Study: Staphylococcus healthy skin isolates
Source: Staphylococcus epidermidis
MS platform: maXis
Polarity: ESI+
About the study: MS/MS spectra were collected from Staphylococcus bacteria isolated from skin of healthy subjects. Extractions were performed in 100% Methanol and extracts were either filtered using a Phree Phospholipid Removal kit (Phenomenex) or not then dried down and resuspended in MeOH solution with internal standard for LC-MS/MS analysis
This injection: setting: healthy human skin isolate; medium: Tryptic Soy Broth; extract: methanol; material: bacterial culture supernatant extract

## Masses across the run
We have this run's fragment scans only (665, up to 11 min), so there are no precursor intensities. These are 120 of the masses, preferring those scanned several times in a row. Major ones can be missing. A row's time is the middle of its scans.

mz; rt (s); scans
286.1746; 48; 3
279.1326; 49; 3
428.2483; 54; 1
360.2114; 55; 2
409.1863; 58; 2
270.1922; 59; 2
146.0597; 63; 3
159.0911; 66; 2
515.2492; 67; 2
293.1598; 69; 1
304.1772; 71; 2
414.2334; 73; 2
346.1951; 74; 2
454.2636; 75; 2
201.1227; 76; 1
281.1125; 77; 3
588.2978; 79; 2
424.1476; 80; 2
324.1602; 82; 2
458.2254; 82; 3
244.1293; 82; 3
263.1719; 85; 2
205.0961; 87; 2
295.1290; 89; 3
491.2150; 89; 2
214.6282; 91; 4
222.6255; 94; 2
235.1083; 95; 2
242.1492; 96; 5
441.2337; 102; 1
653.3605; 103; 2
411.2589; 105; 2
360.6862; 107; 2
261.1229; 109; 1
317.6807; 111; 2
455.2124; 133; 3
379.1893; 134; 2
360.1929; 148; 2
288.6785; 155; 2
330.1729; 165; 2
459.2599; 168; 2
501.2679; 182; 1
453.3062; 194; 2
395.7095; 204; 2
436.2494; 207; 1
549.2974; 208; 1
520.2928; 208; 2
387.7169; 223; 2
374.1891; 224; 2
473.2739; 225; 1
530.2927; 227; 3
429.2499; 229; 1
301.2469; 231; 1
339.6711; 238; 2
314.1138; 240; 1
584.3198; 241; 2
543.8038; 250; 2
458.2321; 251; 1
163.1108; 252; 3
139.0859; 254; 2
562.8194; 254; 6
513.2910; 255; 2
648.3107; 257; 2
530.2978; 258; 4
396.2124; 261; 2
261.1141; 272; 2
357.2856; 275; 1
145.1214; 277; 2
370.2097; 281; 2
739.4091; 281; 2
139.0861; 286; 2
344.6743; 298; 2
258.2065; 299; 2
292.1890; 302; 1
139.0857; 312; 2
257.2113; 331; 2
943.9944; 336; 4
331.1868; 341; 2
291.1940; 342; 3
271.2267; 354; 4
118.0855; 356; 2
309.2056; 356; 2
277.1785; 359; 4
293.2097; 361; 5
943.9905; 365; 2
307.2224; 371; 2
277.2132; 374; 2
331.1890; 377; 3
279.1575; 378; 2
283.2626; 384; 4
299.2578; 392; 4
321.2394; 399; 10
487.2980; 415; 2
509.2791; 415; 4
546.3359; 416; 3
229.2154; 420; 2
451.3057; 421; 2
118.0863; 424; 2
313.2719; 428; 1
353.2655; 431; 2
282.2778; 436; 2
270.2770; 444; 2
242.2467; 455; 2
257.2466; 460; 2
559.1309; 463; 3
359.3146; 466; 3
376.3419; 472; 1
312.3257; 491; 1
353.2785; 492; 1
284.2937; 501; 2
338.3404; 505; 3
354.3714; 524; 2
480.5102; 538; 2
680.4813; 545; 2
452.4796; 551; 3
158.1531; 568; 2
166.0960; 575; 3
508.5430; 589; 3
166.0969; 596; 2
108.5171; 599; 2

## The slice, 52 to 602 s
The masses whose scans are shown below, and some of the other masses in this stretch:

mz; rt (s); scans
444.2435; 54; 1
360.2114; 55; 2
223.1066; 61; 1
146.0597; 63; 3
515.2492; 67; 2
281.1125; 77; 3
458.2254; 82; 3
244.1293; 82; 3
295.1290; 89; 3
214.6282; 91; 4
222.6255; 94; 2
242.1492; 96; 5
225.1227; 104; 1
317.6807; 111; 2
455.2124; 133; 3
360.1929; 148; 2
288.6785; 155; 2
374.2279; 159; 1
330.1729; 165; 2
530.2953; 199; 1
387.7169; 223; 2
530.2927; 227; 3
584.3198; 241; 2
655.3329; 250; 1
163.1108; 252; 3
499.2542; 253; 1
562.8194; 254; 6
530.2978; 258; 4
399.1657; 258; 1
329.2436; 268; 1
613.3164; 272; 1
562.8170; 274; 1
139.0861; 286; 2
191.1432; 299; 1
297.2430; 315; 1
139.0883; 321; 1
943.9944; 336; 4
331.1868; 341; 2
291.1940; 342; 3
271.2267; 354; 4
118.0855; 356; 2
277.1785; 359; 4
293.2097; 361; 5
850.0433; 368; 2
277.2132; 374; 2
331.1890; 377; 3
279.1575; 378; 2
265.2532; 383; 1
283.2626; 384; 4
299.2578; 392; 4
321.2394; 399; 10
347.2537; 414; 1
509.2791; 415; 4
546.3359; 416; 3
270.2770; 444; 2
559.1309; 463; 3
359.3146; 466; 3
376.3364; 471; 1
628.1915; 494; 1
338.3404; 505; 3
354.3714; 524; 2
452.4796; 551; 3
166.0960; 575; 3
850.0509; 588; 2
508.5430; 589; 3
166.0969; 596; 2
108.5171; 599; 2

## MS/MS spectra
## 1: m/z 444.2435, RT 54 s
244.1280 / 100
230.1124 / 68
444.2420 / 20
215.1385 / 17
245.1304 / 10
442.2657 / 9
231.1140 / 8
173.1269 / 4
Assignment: Ion C19H34N5O7+, likely [M+H]+ of C19H33N5O7; structure open. Estimated probability 0.95.
Assigned peaks: 215.1385 C10H19N2O3+; 230.1124 C9H16N3O4+; 244.1280 C10H18N3O4+; 444.2420 precursor
Candidates for C19H33N5O7 [M+H]+, with the chance of each: CCC(C)C(NC(=O)C(N)CO)C(=O)N1CCCC1C(=O)NC(CCC(N)=O)C(=O)O (in silico): 9%; CC(C)CC(NC(=O)C(N)CO)C(=O)N1CCCC1C(=O)NC(CCC(N)=O)C(=O)O (in silico): 6%; other: 85%

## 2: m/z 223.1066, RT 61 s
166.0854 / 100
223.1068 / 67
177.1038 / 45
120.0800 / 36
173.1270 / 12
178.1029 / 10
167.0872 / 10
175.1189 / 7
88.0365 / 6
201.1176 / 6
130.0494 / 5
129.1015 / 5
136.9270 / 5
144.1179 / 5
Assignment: Formula C11H14N2O3, ion [M+H]+. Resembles Glycyl-L-phenylalanine (NCC(=O)NC(Cc1ccccc1)C(=O)O) but not peak for peak; possibly an isomer. Belongs to Carboxylic acids and derivatives.
Assigned peaks: 120.0800 C8H10N+; 166.0854 C9H12NO2+ loss of C2H3NO; 177.1038 C10H13N2O+ loss of CH2O2; 223.1068 precursor

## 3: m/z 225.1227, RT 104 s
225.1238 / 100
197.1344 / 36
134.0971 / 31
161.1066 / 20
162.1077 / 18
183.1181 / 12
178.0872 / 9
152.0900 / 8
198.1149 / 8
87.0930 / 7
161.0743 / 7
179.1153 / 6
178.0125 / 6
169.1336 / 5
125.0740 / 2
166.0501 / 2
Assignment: Tentative composition C11H17N2O3+. This scan alone may not settle the call.

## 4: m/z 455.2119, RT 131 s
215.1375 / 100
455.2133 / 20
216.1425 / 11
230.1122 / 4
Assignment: Ion formula C20H31N4O8+; adduct and structure open. Estimated probability 0.99. Likely class: Polypeptides.
Assigned peaks: 215.1375 C10H19N2O3+; 230.1122 C9H16N3O4+; 455.2133 precursor

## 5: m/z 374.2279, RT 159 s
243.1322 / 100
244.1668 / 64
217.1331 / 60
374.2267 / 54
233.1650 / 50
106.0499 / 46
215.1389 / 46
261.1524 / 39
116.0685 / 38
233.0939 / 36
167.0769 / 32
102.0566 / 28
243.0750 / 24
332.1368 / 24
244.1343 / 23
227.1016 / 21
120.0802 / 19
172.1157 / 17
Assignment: Ion C17H32N3O6+, likely [M+H]+ of C17H31N3O6; structure open. This scan alone may not settle the call. Estimated probability 0.91.
Assigned peaks: 102.0566 C4H8NO2+; 106.0499 C3H8NO3+; 120.0802 C8H10N+; 215.1389 C10H19N2O3+; 227.1016 C10H15N2O4+; 233.1650 C14H21N2O+; 243.1322 C11H19N2O4+; 374.2267 precursor

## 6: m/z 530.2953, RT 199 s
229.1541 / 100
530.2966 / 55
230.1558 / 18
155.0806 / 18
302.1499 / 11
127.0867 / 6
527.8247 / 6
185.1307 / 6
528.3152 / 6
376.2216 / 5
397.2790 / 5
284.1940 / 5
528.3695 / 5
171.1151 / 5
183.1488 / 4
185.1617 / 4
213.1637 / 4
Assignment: Ion C27H40N5O6+, likely [M+H]+ of C27H39N5O6; structure open. Estimated probability 0.94. Likely class: Polypeptides.
Assigned peaks: 127.0867 C6H11N2O+; 155.0806 C7H11N2O2+; 171.1151 C13H15+; 183.1488 C10H19N2O+; 185.1307 C14H17+; 213.1637 C16H21+; 229.1541 C11H21N2O3+; 302.1499 C16H20N3O3+; 530.2966 precursor
Candidates for C27H39N5O6 [M+H]+, with the chance of each: CCC(C)C(NC(=O)C1CCCN1C(=O)C(Cc1ccccc1)NC(=O)C1CCCN1C(=O)CN)C(=O)O: 45%; CC(C)CC(NC(=O)C1CCCN1C(=O)C(Cc1ccccc1)NC(=O)C1CCCN1C(=O)CN)C(=O)O: 14%; other: 41%

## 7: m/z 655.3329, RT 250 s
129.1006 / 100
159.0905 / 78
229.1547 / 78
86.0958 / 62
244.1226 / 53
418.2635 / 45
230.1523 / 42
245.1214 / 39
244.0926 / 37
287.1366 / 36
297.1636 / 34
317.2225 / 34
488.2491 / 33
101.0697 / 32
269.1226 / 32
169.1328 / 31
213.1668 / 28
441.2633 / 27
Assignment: Low-mass fragments fit 101.0697 C4H9N2O+, 86.0958 C5H12N+. Possible markers: 86.0958 (leucine or isoleucine immonium).

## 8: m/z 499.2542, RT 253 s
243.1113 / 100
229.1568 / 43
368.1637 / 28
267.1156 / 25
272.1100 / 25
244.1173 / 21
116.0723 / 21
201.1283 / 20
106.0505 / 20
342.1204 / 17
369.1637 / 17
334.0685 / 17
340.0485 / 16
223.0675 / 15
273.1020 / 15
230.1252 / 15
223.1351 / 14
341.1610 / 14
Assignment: Low-mass fragments fit 116.0723 C5H10NO2+.

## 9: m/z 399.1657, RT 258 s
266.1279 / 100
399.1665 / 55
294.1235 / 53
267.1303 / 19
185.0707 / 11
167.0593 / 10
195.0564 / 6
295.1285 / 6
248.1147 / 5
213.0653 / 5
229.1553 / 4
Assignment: Ion C20H23N4O5+, likely [M+H]+ of C20H22N4O5; structure open. Estimated probability 0.94.
Assigned peaks: 167.0593 C11H7N2+; 185.0707 C11H9N2O+; 195.0564 C12H7N2O+; 213.0653 C12H9N2O2+; 266.1279 C16H16N3O+; 294.1235 C17H16N3O2+; 399.1665 precursor
Candidates for C20H22N4O5 [M+H]+, with the chance of each: CC(C)C(NC(=O)c1cc2c(cn1)[nH]c1ccccc12)C(=O)NC(CO)C(=O)O (in silico): 21%; other: 79%

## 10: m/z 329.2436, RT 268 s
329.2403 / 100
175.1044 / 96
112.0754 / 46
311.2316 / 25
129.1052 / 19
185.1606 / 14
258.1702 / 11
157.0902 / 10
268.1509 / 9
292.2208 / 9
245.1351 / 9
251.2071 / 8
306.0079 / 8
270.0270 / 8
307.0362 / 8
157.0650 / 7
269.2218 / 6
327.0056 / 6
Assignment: Tentative composition C17H33N2O4+. This scan alone may not settle the call.

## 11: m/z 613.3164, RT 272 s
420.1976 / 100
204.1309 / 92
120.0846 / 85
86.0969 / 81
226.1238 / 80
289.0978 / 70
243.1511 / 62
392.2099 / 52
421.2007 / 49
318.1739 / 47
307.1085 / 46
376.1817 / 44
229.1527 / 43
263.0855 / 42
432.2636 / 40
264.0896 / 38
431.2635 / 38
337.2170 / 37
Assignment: Low-mass fragments fit 86.0969 C5H12N+. Possible markers: 86.0969 (leucine or isoleucine immonium).

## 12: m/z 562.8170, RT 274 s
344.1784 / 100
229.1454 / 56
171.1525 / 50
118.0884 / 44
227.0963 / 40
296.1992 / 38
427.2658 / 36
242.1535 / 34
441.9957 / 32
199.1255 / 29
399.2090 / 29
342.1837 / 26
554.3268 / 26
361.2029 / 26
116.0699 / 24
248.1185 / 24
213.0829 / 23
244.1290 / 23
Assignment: Low-mass fragments fit 116.0699 C5H10NO2+.

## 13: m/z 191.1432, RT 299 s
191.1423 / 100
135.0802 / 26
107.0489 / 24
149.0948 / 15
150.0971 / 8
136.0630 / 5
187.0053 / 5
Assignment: Ion formula C13H19O+; adduct and structure open. Estimated probability 1.00.
Assigned peaks: 107.0489 C7H7O+ loss of C6H12; 135.0802 C9H11O+ loss of C4H8; 149.0948 C10H13O+ loss of C3H6; 191.1423 precursor

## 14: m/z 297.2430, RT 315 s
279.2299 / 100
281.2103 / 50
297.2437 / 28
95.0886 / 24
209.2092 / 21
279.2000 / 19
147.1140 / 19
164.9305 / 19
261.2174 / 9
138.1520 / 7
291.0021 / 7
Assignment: Ion C18H33O3+, likely [M+H]+ of C18H32O3; structure open. Estimated probability 0.96.
Assigned peaks: 279.2299 C18H31O2+ loss of H2O; 281.2103 C17H29O3+ loss of CH4; 297.2437 precursor

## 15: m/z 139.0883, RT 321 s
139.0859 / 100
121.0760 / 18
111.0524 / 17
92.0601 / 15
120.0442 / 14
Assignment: Tentative composition C7H11N2O+.

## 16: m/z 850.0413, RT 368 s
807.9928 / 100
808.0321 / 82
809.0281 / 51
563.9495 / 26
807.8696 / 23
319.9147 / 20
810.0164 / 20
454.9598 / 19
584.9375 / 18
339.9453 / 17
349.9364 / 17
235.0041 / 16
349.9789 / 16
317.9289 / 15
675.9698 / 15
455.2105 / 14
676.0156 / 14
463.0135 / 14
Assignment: Mass differences fit C2H2O to 808.0321, C3H6 to 807.9928.

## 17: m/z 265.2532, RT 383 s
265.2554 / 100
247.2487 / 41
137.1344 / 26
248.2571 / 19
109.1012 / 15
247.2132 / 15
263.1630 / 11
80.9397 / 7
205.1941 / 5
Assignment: Tentative composition C18H33O+. This ion alone may not settle the call.

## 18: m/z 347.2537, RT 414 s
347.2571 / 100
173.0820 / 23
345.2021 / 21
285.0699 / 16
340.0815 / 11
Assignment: Tentative composition C20H36NaO3+. This ion alone may not settle the call.

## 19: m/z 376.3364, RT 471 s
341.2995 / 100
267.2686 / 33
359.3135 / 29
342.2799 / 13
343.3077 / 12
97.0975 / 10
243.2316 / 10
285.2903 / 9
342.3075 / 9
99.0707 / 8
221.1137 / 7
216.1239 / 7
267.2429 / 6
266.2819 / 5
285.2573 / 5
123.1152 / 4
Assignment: Ion formula C21H46NO4+; adduct and structure open. This scan alone may not settle the call.

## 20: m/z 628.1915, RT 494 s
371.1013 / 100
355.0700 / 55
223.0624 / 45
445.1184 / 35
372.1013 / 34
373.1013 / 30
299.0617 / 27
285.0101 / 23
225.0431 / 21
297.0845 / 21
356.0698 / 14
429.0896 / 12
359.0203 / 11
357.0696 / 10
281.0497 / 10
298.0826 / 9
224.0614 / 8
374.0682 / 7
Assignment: Tentative composition C27H34NO16+. Estimated probability 0.61.
Assigned peaks: 281.0497 C9H13O10+; 285.0101 C7H9O12+; 299.0617 C9H15O11+; 356.0698 C7H18NO15+; 359.0203 C13H11O12+; 445.1184 C15H25O15+

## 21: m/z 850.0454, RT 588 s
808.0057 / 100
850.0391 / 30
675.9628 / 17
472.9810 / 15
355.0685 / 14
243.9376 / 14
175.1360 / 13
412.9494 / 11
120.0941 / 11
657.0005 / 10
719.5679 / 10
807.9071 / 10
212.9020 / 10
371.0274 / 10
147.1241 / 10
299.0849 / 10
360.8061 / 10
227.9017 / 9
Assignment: Mass differences fit C3H6 to 808.0057. Low-mass fragments fit 147.1241 C5H15N4O+.

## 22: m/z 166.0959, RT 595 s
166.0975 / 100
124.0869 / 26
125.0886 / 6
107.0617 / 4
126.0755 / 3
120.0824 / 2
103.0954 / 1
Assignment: Ion C8H12N3O+, likely [M+H]+ of C8H11N3O; structure open. Estimated probability 0.95. Likely class: Organonitrogen compounds.
Assigned peaks: 107.0617 C6H7N2+ loss of C2H5NO; 124.0869 C6H10N3+ loss of C2H2O; 166.0975 precursor
Candidates for C8H11N3O [M+H]+, with the chance of each: N-(4,6-dimethylpyrimidin-2-yl)acetamide, CC(=O)Nc1nc(C)cc(C)n1: 5%; N-(2,5-dimethylpyrimidin-4-yl)acetamide, CC(=O)Nc1nc(C)ncc1C (in silico): 5%; other: 90%

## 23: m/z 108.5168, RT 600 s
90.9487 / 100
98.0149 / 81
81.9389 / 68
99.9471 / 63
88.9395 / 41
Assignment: Likely inorganic or metal-containing ion. This scan alone may not settle the call. Estimated probability 0.78.

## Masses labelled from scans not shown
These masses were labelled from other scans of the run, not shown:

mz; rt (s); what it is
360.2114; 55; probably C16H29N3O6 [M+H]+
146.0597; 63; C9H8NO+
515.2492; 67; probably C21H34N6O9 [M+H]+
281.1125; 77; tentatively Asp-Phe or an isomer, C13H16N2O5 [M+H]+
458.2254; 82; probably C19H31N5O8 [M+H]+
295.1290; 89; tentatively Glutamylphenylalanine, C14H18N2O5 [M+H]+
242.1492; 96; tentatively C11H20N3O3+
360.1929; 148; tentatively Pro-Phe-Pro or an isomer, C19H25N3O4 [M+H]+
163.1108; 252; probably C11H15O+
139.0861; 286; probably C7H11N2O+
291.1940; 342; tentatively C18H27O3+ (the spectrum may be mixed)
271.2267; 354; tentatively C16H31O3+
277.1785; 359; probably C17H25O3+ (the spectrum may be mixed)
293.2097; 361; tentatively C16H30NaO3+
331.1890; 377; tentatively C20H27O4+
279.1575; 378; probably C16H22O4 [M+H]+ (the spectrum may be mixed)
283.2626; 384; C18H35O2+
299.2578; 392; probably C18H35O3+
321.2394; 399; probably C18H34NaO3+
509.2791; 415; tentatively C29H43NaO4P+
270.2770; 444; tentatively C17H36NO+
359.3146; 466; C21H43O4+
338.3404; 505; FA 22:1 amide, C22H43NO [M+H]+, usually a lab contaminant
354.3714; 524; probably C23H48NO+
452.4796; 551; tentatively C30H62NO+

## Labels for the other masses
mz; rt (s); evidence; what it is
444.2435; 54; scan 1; probably C19H33N5O7 [M+H]+
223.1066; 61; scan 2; tentatively Glycyl-L-phenylalanine or an isomer, C11H14N2O3 [M+H]+
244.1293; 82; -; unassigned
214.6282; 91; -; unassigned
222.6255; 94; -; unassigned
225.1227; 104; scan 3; tentatively C11H17N2O3+
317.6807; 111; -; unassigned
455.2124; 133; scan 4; C20H31N4O8+
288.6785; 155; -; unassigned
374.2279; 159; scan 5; probably C17H31N3O6 [M+H]+
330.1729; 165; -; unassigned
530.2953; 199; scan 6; probably C27H39N5O6 [M+H]+
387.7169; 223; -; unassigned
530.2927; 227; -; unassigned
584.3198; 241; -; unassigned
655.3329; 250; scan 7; unassigned
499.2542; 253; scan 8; unassigned
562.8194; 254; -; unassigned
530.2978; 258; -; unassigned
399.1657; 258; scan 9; probably C20H22N4O5 [M+H]+
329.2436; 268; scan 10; tentatively C17H33N2O4+
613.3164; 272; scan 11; unassigned
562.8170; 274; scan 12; unassigned
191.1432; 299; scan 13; C13H19O+
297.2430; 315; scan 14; probably C18H32O3 [M+H]+
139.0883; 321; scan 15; tentatively C7H11N2O+
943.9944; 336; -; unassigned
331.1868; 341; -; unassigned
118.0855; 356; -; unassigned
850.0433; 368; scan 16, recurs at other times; unassigned (perhaps background, or a peak's tail)
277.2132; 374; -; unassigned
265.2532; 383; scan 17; tentatively C18H33O+
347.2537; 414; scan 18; tentatively C20H36NaO3+
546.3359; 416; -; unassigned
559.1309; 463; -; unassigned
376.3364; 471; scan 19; probably C21H46NO4+
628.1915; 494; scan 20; tentatively C27H34NO16+
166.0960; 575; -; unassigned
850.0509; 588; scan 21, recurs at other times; unassigned (perhaps background, or a peak's tail)
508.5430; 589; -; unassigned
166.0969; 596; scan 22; probably C8H11N3O [M+H]+
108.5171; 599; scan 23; probably an inorganic or metal-containing ion